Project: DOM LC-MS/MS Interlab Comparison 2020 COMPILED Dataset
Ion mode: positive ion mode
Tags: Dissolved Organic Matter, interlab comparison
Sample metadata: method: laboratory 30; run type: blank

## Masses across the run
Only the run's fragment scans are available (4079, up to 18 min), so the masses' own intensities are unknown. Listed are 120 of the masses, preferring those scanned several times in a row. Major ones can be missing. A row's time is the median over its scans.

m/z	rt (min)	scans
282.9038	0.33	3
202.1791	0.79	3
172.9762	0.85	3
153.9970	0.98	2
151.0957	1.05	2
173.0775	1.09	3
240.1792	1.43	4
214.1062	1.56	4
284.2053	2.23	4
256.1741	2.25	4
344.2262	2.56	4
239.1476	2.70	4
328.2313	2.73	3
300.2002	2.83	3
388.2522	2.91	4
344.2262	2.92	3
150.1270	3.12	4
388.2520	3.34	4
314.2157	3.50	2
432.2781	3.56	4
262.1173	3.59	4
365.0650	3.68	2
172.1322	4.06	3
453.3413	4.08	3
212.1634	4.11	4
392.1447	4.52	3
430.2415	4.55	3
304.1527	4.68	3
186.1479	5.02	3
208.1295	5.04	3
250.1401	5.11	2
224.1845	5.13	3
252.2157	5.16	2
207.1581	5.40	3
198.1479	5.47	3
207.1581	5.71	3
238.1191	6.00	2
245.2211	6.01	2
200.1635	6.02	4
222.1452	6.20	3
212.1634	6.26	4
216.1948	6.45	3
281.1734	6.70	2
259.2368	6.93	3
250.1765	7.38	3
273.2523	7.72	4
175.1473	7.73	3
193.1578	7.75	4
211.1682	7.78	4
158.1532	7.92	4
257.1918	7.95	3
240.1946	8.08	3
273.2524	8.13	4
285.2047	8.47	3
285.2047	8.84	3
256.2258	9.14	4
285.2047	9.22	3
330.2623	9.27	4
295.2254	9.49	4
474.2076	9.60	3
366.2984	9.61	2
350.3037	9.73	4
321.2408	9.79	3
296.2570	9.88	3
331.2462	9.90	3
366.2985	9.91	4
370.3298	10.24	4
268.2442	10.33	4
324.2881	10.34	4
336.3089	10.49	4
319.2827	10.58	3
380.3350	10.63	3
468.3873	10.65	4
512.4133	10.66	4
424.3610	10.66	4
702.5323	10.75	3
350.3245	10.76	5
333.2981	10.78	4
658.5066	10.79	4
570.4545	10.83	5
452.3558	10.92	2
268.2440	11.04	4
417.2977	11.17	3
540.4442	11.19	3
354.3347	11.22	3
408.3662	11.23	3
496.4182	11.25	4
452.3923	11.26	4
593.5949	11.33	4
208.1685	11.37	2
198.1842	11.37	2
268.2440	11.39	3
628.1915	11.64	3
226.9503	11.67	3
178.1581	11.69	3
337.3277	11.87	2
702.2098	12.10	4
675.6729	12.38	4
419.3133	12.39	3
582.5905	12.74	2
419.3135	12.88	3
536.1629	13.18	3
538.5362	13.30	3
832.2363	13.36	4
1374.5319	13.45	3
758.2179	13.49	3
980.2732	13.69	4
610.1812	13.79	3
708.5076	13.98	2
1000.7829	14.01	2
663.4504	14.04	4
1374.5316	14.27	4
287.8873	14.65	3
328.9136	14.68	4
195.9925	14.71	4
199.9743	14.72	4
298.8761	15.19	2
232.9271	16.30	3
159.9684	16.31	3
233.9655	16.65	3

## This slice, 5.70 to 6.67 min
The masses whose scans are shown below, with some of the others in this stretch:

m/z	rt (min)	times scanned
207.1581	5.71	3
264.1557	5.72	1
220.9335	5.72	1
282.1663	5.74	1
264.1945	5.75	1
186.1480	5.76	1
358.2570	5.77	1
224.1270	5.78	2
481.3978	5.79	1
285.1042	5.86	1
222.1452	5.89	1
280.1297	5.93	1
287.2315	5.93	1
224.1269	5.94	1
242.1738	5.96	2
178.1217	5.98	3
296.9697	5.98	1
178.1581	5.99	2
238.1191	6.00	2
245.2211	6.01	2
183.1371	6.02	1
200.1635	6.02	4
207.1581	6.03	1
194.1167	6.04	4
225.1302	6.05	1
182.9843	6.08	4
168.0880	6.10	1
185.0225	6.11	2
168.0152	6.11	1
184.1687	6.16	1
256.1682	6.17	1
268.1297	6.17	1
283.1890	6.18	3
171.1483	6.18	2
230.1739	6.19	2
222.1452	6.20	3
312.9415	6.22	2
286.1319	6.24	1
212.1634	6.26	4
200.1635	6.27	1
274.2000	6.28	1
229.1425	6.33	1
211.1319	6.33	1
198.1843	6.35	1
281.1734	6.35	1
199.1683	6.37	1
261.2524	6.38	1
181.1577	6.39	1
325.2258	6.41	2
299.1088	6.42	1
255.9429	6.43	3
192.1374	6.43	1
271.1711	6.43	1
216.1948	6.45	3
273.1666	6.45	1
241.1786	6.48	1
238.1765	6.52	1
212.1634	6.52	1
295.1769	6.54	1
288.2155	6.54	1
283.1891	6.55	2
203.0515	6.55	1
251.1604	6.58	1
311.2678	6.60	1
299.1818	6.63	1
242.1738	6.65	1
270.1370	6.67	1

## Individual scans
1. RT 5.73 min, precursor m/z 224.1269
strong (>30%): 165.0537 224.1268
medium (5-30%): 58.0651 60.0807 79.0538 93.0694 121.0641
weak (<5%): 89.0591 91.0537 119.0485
Composition C12H18NO3+; not identified further. Estimated probability 1.00.
Assigned peaks: 58.0651 = C3H8N+; 60.0807 = C3H10N+; 79.0538 = C6H7+; 91.0537 = C7H7+; 93.0694 = C7H9+; 119.0485 = C8H7O+; 121.0641 = C8H9O+; 165.0537 = C9H9O3+ (loss of C3H9N); 224.1268 = precursor

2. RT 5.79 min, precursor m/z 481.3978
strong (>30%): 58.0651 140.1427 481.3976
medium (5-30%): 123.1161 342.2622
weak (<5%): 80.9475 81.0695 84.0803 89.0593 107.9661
Level 2: Bis(2,2,6,6-tetramethyl-4-piperidyl)sebacate | C28H52N2O4 | [M+H]+ | CC1(C)CC(OC(=O)CCCCCCCCC(=O)OC2CC(C)(C)NC(C)(C)C2)CC(C)(C)N1.
Assigned peaks: 58.0651 = C3H8N+; 81.0695 = C6H9+; 84.0803 = C5H10N+ tetrahydropyridinium (piperidine type); 123.1161 = C9H15+; 140.1427 = C9H18N+ (piece *C1CC(C)(C)NC(C)(C)C1); 342.2622 = C19H36NO4+ (piece *OC(=O)CCCCCCCCC(=O)OC1CC(C)(C)NC(C)(C)C1); 481.3976 = precursor

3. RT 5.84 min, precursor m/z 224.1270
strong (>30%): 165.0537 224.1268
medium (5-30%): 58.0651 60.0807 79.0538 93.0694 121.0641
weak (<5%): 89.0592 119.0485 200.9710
Composition C12H18NO3+; not identified further. Estimated probability 1.00.
Structure candidates for C12H18NO3 [M]+, most likely first: tyrosine betaine, C[N+](C)(C)C(Cc1ccc(O)cc1)C(=O)O (0.10); C[N+](C)(C)CC(OC(=O)O)c1ccccc1 (in silico) (0.05); not listed (0.85)
Assigned peaks: 58.0651 = C3H8N+; 60.0807 = C3H10N+; 79.0538 = C6H7+; 93.0694 = C7H9+; 119.0485 = C8H7O+; 121.0641 = C8H9O+; 165.0537 = C9H9O3+ (loss of C3H9N); 224.1268 = precursor

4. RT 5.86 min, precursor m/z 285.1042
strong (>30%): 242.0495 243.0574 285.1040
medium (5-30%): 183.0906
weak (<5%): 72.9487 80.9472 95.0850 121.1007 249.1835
Ion formula probably C16H17N2OS+. Estimated probability 0.56.
Assigned peaks: 183.0906 = C12H11N2+; 242.0495 = C13H10N2OS+•; 243.0574 = C13H11N2OS+ (loss of C3H6); 285.1040 = precursor

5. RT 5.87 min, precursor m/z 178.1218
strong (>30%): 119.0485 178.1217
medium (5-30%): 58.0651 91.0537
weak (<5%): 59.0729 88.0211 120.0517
Composition C11H16NO+; not identified further. Estimated probability 1.00. Class: Benzene and substituted derivatives.
Assigned peaks: 58.0651 = C3H8N+; 91.0537 = C7H7+ (loss of C4H9NO); 119.0485 = C8H7O+ (loss of C3H9N); 178.1217 = precursor

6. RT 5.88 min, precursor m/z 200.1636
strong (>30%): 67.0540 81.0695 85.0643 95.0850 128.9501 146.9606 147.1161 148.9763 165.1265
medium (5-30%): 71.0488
Composition C11H22NO2+; not identified further. Estimated probability 0.96.
Assigned peaks: 67.0540 = C5H7+; 71.0488 = C4H7O+; 81.0695 = C6H9+; 85.0643 = C5H9O+; 95.0850 = C7H11+; 147.1161 = C11H15+ (loss of 2 H2O + NH3); 165.1265 = C11H17O+ (loss of H2O + NH3)

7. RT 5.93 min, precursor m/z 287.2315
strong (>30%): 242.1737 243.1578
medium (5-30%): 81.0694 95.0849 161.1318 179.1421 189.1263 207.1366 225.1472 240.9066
Ion formula probably C15H31N2O3+. This ion alone may not settle the call. Some main peaks are unassigned, so the spectrum may be mixed.

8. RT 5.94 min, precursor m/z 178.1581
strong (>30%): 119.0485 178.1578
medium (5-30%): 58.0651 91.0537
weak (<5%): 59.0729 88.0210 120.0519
Ion formula probably C12H20N+.

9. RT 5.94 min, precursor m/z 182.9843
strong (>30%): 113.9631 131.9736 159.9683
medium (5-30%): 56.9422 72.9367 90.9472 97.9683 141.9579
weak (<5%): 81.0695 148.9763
Likely inorganic or metal-containing ion. Estimated probability 0.80.

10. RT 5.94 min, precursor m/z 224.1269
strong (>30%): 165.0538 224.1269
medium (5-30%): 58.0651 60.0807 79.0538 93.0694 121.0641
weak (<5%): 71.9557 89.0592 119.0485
Composition C12H18NO3+; not identified further. Estimated probability 1.00.
Structure candidates for C12H18NO3 [M]+, most likely first: tyrosine betaine, C[N+](C)(C)C(Cc1ccc(O)cc1)C(=O)O (0.10); C[N+](C)(C)CC(OC(=O)O)c1ccccc1 (in silico) (0.05); not listed (0.85)
Assigned peaks: 58.0651 = C3H8N+; 60.0807 = C3H10N+; 79.0538 = C6H7+; 93.0694 = C7H9+; 119.0485 = C8H7O+; 121.0641 = C8H9O+; 165.0538 = C9H9O3+ (loss of C3H9N); 224.1269 = precursor

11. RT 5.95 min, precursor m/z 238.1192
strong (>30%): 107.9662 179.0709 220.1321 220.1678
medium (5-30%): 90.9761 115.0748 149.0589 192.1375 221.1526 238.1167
Ion formula probably C11H21KNO2+. This ion alone may not settle the call.

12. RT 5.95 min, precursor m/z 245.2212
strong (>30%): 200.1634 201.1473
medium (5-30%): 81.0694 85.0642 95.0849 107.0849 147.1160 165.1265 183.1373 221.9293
Losses from the precursor: C2H7N to 200.1634. Low-mass fragments fit 85.0642 C5H9O+. No confident formula. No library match.

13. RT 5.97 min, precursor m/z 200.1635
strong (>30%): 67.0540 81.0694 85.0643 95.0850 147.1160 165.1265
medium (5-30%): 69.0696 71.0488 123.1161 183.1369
Composition C11H22NO2+; not identified further. Estimated probability 0.96.
Assigned peaks: 67.0540 = C5H7+; 69.0696 = C5H9+; 71.0488 = C4H7O+; 81.0694 = C6H9+; 85.0643 = C5H9O+; 95.0850 = C7H11+; 123.1161 = C9H15+ (loss of C2H7NO2); 147.1160 = C11H15+ (loss of 2 H2O + NH3); 165.1265 = C11H17O+ (loss of H2O + NH3); 183.1369 = C11H19O2+ (loss of NH3)

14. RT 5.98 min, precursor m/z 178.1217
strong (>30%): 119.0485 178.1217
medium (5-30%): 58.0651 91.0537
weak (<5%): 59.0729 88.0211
Composition C11H16NO+; not identified further. Estimated probability 1.00. Class: Benzene and substituted derivatives.
Structure candidates for C11H16NO [M]+, most likely first: (3-formylphenyl)methyl-trimethylazanium, C[N+](C)(C)Cc1cccc(C=O)c1 (0.18); (2-formylphenyl)methyl-trimethylazanium, C[N+](C)(C)Cc1ccccc1C=O (0.18); trimethyl(phenacyl)azanium, C[N+](C)(C)CC(=O)c1ccccc1 (0.16); (4-formylphenyl)methyl-trimethylazanium, C[N+](C)(C)Cc1ccc(C=O)cc1 (0.04); not listed (0.44)
Assigned peaks: 58.0651 = C3H8N+; 91.0537 = C7H7+ (loss of C4H9NO); 119.0485 = C8H7O+ (loss of C3H9N); 178.1217 = precursor

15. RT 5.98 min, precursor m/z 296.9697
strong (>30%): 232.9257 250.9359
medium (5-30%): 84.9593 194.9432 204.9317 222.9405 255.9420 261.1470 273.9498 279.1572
No confident formula. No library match.

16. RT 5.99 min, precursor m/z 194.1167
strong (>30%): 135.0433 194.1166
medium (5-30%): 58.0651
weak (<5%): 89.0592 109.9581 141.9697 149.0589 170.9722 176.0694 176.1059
Ion C11H16NO2+, likely [M]+ of C11H16NO2; structure open. Estimated probability 0.85.
Structure candidates for C11H16NO2 [M]+, most likely first: (4-carboxyphenyl)methyl-trimethylazanium, C[N+](C)(C)Cc1ccc(C(=O)O)cc1 (0.51); (3-carboxyphenyl)methyl-trimethylazanium, C[N+](C)(C)Cc1cccc(C(=O)O)c1 (0.06); not listed (0.43)
Assigned peaks: 58.0651 = C3H8N+; 135.0433 = C8H7O2+ (loss of C3H9N); 149.0589 = C9H9O2+ (loss of C2H7N); 176.1059 = C11H14NO+ (loss of H2O); 194.1166 = precursor

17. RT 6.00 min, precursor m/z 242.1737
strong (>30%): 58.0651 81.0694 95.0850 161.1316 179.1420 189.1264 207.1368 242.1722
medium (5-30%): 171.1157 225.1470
Composition C13H24NO3+; not identified further. Estimated probability 0.99.
Assigned peaks: 58.0651 = C3H8N+; 81.0694 = C6H9+; 95.0850 = C7H11+; 161.1316 = C12H17+; 171.1157 = C13H15+; 179.1420 = C12H19O+ (loss of CH5NO2); 189.1264 = C13H17O+ (loss of 2 H2O + NH3); 207.1368 = C13H19O2+ (loss of H2O + NH3); 225.1470 = C13H21O3+ (loss of NH3); 242.1722 = precursor

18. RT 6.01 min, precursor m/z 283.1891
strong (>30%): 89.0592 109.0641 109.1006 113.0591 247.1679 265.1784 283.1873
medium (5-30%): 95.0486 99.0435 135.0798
Composition C16H27O4+; not identified further. Estimated probability 0.98.
Assigned peaks: 95.0486 = C6H7O+; 99.0435 = C5H7O2+; 109.0641 = C7H9O+; 109.1006 = C8H13+; 113.0591 = C6H9O2+; 135.0798 = C9H11O+; 247.1679 = C16H23O2+ (loss of 2 H2O); 265.1784 = C16H25O3+ (loss of H2O); 283.1873 = precursor

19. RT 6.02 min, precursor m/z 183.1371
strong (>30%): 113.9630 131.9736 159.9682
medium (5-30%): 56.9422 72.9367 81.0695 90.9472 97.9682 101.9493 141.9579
Ion formula probably C11H19O2+. This scan alone may not settle the call. Some main peaks are unassigned, so the spectrum may be mixed.

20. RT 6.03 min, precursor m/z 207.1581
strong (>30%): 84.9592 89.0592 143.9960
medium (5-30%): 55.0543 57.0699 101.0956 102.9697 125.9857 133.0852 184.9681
[M+H]+ of C10H22O4, probably Triethylene glycol monobutyl ether, CCCCOCCOCCOCCO. Estimated probability 0.85. Class: Organooxygen compounds. This scan alone may not settle the call.
Structure candidates for C10H22O4 [M+H]+, most likely first: Triethylene glycol monobutyl ether, CCCCOCCOCCOCCO (0.85); not listed (0.15)
Assigned peaks: 55.0543 = C4H7+; 57.0699 = C4H9+ (piece *CCCC); 89.0592 = C4H9O2+ (piece *CCOCCO); 101.0956 = C6H13O+ (piece *CCOCCCC); 133.0852 = C6H13O3+ (piece *CCOCCOCCO)

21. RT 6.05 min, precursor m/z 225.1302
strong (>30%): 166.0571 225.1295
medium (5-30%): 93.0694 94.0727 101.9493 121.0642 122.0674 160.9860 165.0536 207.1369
Composition C12H18NO3+; not identified further. The selected precursor is its M+1 isotope peak.

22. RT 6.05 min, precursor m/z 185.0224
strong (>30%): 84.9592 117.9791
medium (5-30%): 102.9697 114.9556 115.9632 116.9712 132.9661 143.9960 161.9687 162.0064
Likely inorganic or metal-containing ion. Estimated probability 0.80.

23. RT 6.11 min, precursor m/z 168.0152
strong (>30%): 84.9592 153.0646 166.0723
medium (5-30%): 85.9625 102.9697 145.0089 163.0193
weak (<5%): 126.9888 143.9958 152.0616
Likely inorganic or metal-containing ion. Estimated probability 0.80.

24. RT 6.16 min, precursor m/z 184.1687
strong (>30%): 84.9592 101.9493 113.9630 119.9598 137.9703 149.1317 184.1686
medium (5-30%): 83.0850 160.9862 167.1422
Composition C11H22NO+; not identified further. Some main peaks are unassigned, so the spectrum may be mixed.

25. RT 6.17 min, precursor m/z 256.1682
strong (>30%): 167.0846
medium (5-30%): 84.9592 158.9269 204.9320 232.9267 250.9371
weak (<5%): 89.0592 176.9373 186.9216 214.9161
Composition C17H22NO+; not identified further. Estimated probability 0.93. Class: Benzene and substituted derivatives.
Assigned peaks: 167.0846 = C13H11+ (loss of C4H11NO)

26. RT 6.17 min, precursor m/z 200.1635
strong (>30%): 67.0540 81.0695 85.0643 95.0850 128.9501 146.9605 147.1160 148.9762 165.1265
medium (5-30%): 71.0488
Composition C11H22NO2+; not identified further. Estimated probability 0.96.
Assigned peaks: 67.0540 = C5H7+; 71.0488 = C4H7O+; 81.0695 = C6H9+; 85.0643 = C5H9O+; 95.0850 = C7H11+; 147.1160 = C11H15+ (loss of 2 H2O + NH3); 165.1265 = C11H17O+ (loss of H2O + NH3)

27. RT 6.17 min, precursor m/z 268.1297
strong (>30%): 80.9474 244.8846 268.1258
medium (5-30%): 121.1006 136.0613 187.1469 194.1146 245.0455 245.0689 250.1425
Composition C12H23KNO3+; not identified further. This ion alone may not settle the call.

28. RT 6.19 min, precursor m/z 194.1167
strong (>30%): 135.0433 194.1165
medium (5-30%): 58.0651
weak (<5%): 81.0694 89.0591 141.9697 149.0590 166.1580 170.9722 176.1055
Ion C11H16NO2+, likely [M+H]+ of C11H15NO2; structure open. Estimated probability 0.87.
Assigned peaks: 58.0651 = C3H8N+; 81.0694 = C6H9+; 135.0433 = C8H7O2+ (loss of C3H9N); 149.0590 = C9H9O2+ (loss of C2H7N); 176.1055 = C11H14NO+ (loss of H2O); 194.1165 = precursor

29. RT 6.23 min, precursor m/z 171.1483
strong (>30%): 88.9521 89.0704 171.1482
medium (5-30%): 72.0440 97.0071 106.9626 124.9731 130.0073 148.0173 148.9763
Composition C9H19N2O+; not identified further. Some main peaks are unassigned, so the spectrum may be mixed.

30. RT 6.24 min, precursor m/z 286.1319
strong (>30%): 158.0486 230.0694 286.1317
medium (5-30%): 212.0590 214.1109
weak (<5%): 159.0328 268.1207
Ion C11H20N5O2S+, likely [M+H]+ of C11H19N5O2S; structure open. Estimated probability 0.95. Class: Triazines.
Structure candidates for C11H19N5O2S [M+H]+, most likely first: CSc1nc(NCCC(=O)O)nc(NC(C)(C)C)n1 (in silico) (0.06); CNc1nc(NC(C)(C)C)nc(SCCC(=O)O)n1 (0.06); not listed (0.88)
Assigned peaks: 212.0590 = C7H10N5OS+ (loss of C4H10O); 214.1109 = C8H16N5S+ (loss of C3H4O2); 230.0694 = C7H12N5O2S+ (loss of C4H8); 286.1317 = precursor

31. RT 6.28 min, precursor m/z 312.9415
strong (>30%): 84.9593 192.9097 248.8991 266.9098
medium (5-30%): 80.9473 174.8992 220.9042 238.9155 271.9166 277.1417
Likely inorganic or metal-containing ion. Estimated probability 0.80.

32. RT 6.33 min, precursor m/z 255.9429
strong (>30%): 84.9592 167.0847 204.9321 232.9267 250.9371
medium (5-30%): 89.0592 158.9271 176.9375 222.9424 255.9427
Likely inorganic or metal-containing ion. Estimated probability 0.80.

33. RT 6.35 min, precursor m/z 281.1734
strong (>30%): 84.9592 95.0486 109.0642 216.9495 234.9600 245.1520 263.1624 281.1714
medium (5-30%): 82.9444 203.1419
Losses from the precursor: H2O to 263.1624, 2 H2O to 245.1520. Low-mass fragments fit 109.0642 C7H9O+, 95.0486 C6H7O+. No confident formula. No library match.

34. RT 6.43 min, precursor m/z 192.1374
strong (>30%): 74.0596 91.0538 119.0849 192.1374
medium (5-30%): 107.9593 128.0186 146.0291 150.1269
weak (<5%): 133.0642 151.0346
Ion C12H18NO+, likely [M+H]+ of C12H17NO; structure open. Estimated probability 0.96. Class: Benzene and substituted derivatives.
Structure candidates for C12H17NO [M+H]+, most likely first: N-methyl-N-(1-phenylpropan-2-yl)acetamide, CC(=O)N(C)C(C)Cc1ccccc1 (0.29); not listed (0.71)
Assigned peaks: 74.0596 = C3H8NO+; 91.0538 = C7H7+; 119.0849 = C9H11+ (loss of C3H7NO); 133.0642 = C9H9O+ (loss of C3H9N); 150.1269 = C10H16N+ (loss of C2H2O); 192.1374 = precursor

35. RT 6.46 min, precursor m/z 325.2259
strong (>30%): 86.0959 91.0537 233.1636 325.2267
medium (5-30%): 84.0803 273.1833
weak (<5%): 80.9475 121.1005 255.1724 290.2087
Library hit: Denatonium; C21H29N2O; [M]+; CC[N+](CC)(CC(=O)Nc1c(C)cccc1C)Cc1ccccc1. Belongs to Carboxylic acids and derivatives.
Assigned peaks: 84.0803 = C5H10N+; 86.0959 = C5H12N+; 91.0537 = C7H7+ benzyl/tropylium; 233.1636 = C14H21N2O+ (loss of C7H8); 325.2267 = precursor

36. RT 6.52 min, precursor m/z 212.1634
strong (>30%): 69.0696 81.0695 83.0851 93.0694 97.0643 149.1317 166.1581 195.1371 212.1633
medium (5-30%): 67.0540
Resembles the [M+H-H2O]+ spectrum of Dodecanedioic acid (O=C(O)CCCCCCCCCCC(=O)O, m/z 213.1485); the precursor differs by +HN -O. That gives C12H22NO2+. The formula is firmer than the structure.
Assigned peaks: 67.0540 = C5H7+; 69.0696 = C5H9+; 81.0695 = C6H9+; 83.0851 = C6H11+; 93.0694 = C7H9+; 97.0643 = C6H9O+; 149.1317 = C11H17+ (loss of CH5NO2); 166.1581 = C11H20N+ (loss of CH2O2); 212.1633 = precursor

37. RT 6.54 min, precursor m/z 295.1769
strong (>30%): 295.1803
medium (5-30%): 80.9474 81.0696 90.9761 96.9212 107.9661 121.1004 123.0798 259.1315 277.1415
Low-mass fragments fit 123.0798 C8H11O+, 121.1004 C9H13+, 81.0696 C6H9+. No confident formula. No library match.

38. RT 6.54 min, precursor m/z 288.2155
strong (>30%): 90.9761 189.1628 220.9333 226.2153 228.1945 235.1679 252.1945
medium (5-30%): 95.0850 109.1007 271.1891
Composition C15H30NO4+; not identified further. Estimated probability 0.96.
Assigned peaks: 95.0850 = C7H11+; 109.1007 = C8H13+; 189.1628 = C14H21+; 226.2153 = C14H28NO+ (loss of CH2O3); 228.1945 = C13H26NO2+ (loss of C2H4O2); 235.1679 = C15H23O2+ (loss of 2 H2O + NH3); 252.1945 = C15H26NO2+ (loss of 2 H2O); 271.1891 = C15H27O4+ (loss of NH3)

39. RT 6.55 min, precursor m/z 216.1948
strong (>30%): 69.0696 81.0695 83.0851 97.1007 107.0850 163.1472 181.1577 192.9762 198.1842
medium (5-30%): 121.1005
Composition C12H26NO2+; not identified further. Estimated probability 1.00.
Assigned peaks: 69.0696 = C5H9+; 81.0695 = C6H9+; 83.0851 = C6H11+; 97.1007 = C7H13+; 107.0850 = C8H11+; 121.1005 = C9H13+; 163.1472 = C12H19+ (loss of 2 H2O + NH3); 181.1577 = C12H21O+ (loss of H2O + NH3); 198.1842 = C12H24NO+ (loss of H2O)

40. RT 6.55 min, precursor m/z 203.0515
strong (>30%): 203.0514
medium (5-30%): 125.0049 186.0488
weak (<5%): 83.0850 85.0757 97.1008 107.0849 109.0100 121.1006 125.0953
Likely Diphenylsulfoxide, [O-][S+](c1ccccc1)c1ccccc1 or a close isomer (C12H10OS, [M+H]+). Estimated probability 0.72.
Structure candidates for C12H10OS [M+H]+, most likely first: Diphenylsulfoxide, [O-][S+](c1ccccc1)c1ccccc1 (0.31); not listed (0.69)
Assigned peaks: 109.0100 = C6H5S+ (loss of C6H6O); 125.0049 = C6H5OS+ (loss of C6H6); 186.0488 = C12H10S+•; 203.0514 = precursor

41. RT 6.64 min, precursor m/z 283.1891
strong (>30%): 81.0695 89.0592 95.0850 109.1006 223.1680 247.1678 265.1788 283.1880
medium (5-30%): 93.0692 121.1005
Composition C16H27O4+; not identified further. Estimated probability 0.99.
Assigned peaks: 81.0695 = C6H9+; 93.0692 = C7H9+; 95.0850 = C7H11+; 109.1006 = C8H13+; 121.1005 = C9H13+; 223.1680 = C14H23O2+ (loss of C2H4O2); 247.1678 = C16H23O2+ (loss of 2 H2O); 265.1788 = C16H25O3+ (loss of H2O); 283.1880 = precursor

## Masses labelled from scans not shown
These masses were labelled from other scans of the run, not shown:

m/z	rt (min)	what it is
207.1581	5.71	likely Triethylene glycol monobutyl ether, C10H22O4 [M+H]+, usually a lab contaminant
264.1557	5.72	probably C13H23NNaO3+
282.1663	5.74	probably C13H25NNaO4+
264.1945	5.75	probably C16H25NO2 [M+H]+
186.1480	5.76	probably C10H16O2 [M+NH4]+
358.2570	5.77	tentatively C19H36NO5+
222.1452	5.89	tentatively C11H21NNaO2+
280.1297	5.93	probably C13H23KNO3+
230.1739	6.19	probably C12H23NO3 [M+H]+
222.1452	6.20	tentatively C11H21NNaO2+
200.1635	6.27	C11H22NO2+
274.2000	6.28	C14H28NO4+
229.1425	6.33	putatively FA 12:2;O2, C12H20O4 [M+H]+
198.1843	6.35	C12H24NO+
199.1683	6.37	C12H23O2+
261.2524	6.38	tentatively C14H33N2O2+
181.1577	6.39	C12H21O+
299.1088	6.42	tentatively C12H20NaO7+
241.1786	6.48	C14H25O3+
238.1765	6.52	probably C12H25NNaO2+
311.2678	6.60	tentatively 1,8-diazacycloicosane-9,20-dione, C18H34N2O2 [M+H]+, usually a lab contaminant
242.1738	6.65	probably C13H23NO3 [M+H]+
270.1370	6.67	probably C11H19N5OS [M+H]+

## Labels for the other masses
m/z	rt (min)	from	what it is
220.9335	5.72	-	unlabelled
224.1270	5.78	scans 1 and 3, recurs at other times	C12H18NO3+ (perhaps background, or a peak's tail)
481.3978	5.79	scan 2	putatively Bis(2,2,6,6-tetramethyl-4-piperidyl)sebacate, C28H52N2O4 [M+H]+, usually a lab contaminant
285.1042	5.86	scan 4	tentatively C16H17N2OS+
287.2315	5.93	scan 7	tentatively C15H31N2O3+ (the spectrum may be mixed)
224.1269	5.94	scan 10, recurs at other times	C12H18NO3+ (perhaps background, or a peak's tail)
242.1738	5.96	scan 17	C13H24NO3+
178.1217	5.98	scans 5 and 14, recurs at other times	C11H16NO+ (perhaps background, or a peak's tail)
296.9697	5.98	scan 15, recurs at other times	unlabelled (perhaps background, or a peak's tail)
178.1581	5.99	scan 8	tentatively C12H20N+
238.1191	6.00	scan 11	tentatively C11H21KNO2+
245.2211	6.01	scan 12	unlabelled
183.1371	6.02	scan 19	tentatively C11H19O2+ (the spectrum may be mixed)
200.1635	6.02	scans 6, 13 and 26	C11H22NO2+
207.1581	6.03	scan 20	likely Triethylene glycol monobutyl ether, C10H22O4 [M+H]+, usually a lab contaminant
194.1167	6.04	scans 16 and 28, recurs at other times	probably C11H16NO2 [M]+ (perhaps background, or a peak's tail)
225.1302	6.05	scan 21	perhaps an isotope peak of C12H18NO3+
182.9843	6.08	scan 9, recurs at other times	probably an inorganic or metal-containing ion (perhaps background, or a peak's tail)
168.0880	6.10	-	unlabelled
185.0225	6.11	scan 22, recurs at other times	probably an inorganic or metal-containing ion (perhaps background, or a peak's tail)
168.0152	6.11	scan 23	probably an inorganic or metal-containing ion
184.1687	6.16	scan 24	probably C11H22NO+ (the spectrum may be mixed)
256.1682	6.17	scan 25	C17H22NO+
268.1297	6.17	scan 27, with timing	probably [M+K]+ of the molecule that gives 230.1739 (C12H23NO3)
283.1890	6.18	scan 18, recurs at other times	C16H27O4+ (perhaps background, or a peak's tail)
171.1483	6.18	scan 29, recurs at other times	probably C9H19N2O+ (the spectrum may be mixed) (perhaps background, or a peak's tail)
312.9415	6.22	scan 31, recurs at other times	probably an inorganic or metal-containing ion (perhaps background, or a peak's tail)
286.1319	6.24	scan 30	probably C11H19N5O2S [M+H]+
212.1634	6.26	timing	probably [M+H-H2O]+ of the molecule that gives 230.1739 (C12H23NO3)
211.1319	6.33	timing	probably [M+H-H2O]+ of the molecule that gives 229.1425 (putatively FA 12:2;O2)
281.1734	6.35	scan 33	unlabelled
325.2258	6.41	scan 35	putatively Denatonium, C21H29N2O [M]+, usually a lab contaminant
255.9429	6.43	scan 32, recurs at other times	probably an inorganic or metal-containing ion (perhaps background, or a peak's tail)
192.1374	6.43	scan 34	probably C12H17NO [M+H]+
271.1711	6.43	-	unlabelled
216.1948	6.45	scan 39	C12H26NO2+
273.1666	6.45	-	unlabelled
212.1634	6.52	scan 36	C12H22NO2+
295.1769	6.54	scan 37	unlabelled
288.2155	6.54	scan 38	C15H30NO4+
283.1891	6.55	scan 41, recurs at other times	C16H27O4+ (perhaps background, or a peak's tail)
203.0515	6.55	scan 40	likely Diphenylsulfoxide or an isomer, C12H10OS [M+H]+, usually a lab contaminant
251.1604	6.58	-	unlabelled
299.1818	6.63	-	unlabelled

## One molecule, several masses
- At 6.19 min, 3 masses probably come from one molecule, C12H23NO3: 230.1739 [M+H]+, 268.1297 [M+K]+ and 212.1634 [M+H-H2O]+.
- At 6.33 min, 2 masses probably come from one molecule, putatively FA 12:2;O2 (C12H20O4): 229.1425 [M+H]+ and 211.1319 [M+H-H2O]+.